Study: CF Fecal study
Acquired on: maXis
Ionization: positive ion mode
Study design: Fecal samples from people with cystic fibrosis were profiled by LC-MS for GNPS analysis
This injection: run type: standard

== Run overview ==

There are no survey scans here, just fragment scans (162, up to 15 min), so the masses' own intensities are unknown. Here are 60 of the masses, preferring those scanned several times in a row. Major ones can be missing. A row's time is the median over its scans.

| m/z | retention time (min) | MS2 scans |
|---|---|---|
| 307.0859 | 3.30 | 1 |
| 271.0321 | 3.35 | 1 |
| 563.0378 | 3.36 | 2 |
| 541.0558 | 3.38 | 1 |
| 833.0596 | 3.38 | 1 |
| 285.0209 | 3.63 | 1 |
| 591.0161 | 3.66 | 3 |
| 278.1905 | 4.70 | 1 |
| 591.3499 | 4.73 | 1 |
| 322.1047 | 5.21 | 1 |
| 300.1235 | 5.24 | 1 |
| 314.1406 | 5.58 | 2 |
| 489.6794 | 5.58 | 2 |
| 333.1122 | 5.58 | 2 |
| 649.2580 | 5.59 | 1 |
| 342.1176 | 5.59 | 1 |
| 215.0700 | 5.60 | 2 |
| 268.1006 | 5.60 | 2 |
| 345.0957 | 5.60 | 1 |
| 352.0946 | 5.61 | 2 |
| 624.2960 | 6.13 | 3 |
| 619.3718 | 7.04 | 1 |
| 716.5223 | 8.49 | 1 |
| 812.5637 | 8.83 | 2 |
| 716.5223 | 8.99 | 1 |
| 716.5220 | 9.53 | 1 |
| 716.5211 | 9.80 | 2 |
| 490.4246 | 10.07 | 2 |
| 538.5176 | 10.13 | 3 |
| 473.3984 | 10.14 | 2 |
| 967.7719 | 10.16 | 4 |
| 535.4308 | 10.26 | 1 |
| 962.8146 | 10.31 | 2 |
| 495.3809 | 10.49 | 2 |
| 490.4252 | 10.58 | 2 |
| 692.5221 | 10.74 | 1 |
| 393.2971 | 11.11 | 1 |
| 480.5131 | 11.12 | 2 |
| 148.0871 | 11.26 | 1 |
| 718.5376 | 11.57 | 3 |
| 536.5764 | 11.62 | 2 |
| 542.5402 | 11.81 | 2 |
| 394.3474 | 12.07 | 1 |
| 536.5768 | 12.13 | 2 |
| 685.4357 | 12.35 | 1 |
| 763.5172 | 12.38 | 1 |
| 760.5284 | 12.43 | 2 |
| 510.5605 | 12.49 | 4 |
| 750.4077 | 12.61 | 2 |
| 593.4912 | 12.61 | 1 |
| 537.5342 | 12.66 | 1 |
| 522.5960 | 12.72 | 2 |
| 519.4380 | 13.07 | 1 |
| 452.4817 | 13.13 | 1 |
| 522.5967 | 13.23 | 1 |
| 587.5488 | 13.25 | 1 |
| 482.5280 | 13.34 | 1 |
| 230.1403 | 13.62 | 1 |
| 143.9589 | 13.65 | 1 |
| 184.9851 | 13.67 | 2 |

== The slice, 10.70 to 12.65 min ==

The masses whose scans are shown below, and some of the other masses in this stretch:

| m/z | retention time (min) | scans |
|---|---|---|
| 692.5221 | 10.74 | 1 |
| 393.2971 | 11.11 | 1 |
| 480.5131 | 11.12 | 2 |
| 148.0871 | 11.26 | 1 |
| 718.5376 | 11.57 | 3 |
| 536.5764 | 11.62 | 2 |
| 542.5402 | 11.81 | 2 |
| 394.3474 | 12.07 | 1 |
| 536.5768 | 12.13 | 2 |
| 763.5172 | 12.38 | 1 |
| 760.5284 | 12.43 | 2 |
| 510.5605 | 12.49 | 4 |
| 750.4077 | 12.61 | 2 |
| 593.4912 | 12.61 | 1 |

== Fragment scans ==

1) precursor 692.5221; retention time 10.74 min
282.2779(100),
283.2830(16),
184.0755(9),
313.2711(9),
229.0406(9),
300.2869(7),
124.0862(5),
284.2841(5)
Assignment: [M+H]+ of C37H74NO8P; a weak lead is LNAPE 16:0/N-16:0, CCCCCCCCCCCCCCCC(=O)NCCOP(=O)(O)OCC(O)COC(=O)CCCCCCCCCCCCCCC or something close to it. Likely class: Glycerophospholipids.
Annotated peaks:
  m/z 282.2779 C18H36NO+
  m/z 184.0755 C12H10NO+

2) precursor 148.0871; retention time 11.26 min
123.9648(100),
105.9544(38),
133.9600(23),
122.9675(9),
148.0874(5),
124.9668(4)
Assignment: Reads as inorganic or metal-containing ion.

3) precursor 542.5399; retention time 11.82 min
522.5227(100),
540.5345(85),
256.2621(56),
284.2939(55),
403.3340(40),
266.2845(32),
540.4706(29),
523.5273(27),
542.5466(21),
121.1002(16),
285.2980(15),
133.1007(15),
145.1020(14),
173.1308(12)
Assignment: No annotation.

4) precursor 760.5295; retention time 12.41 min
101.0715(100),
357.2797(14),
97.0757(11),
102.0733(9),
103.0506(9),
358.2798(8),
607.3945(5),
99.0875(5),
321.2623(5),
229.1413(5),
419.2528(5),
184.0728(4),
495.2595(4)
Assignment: No annotation.

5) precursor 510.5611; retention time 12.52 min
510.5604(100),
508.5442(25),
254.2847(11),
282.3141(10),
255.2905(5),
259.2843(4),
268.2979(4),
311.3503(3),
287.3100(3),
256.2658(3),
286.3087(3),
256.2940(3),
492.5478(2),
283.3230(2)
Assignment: Composition C34H72NO+; not identified further.

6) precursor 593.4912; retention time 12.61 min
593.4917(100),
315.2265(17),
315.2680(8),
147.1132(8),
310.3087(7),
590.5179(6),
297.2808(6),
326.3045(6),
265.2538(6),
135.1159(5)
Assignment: Ion formula probably C38H66NaO3+. Another ion of the same compound would help confirm this.

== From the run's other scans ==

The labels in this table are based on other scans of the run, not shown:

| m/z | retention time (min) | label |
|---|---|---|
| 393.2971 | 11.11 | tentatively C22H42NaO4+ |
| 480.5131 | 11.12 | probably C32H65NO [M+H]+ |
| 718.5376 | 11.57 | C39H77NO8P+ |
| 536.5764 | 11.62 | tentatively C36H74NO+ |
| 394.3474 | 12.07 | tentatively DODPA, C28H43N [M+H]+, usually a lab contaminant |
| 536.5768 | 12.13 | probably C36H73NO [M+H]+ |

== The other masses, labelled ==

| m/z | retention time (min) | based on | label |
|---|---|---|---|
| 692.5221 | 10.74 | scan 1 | tentatively LNAPE 16:0/N-16:0 or an isomer, C37H74NO8P [M+H]+ |
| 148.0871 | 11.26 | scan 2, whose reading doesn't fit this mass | not assigned |
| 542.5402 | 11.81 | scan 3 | not assigned |
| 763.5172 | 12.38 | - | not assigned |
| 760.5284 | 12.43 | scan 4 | not assigned |
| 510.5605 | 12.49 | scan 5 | probably C34H72NO+ |
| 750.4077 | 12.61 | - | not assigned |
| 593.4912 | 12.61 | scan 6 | tentatively C38H66NaO3+ |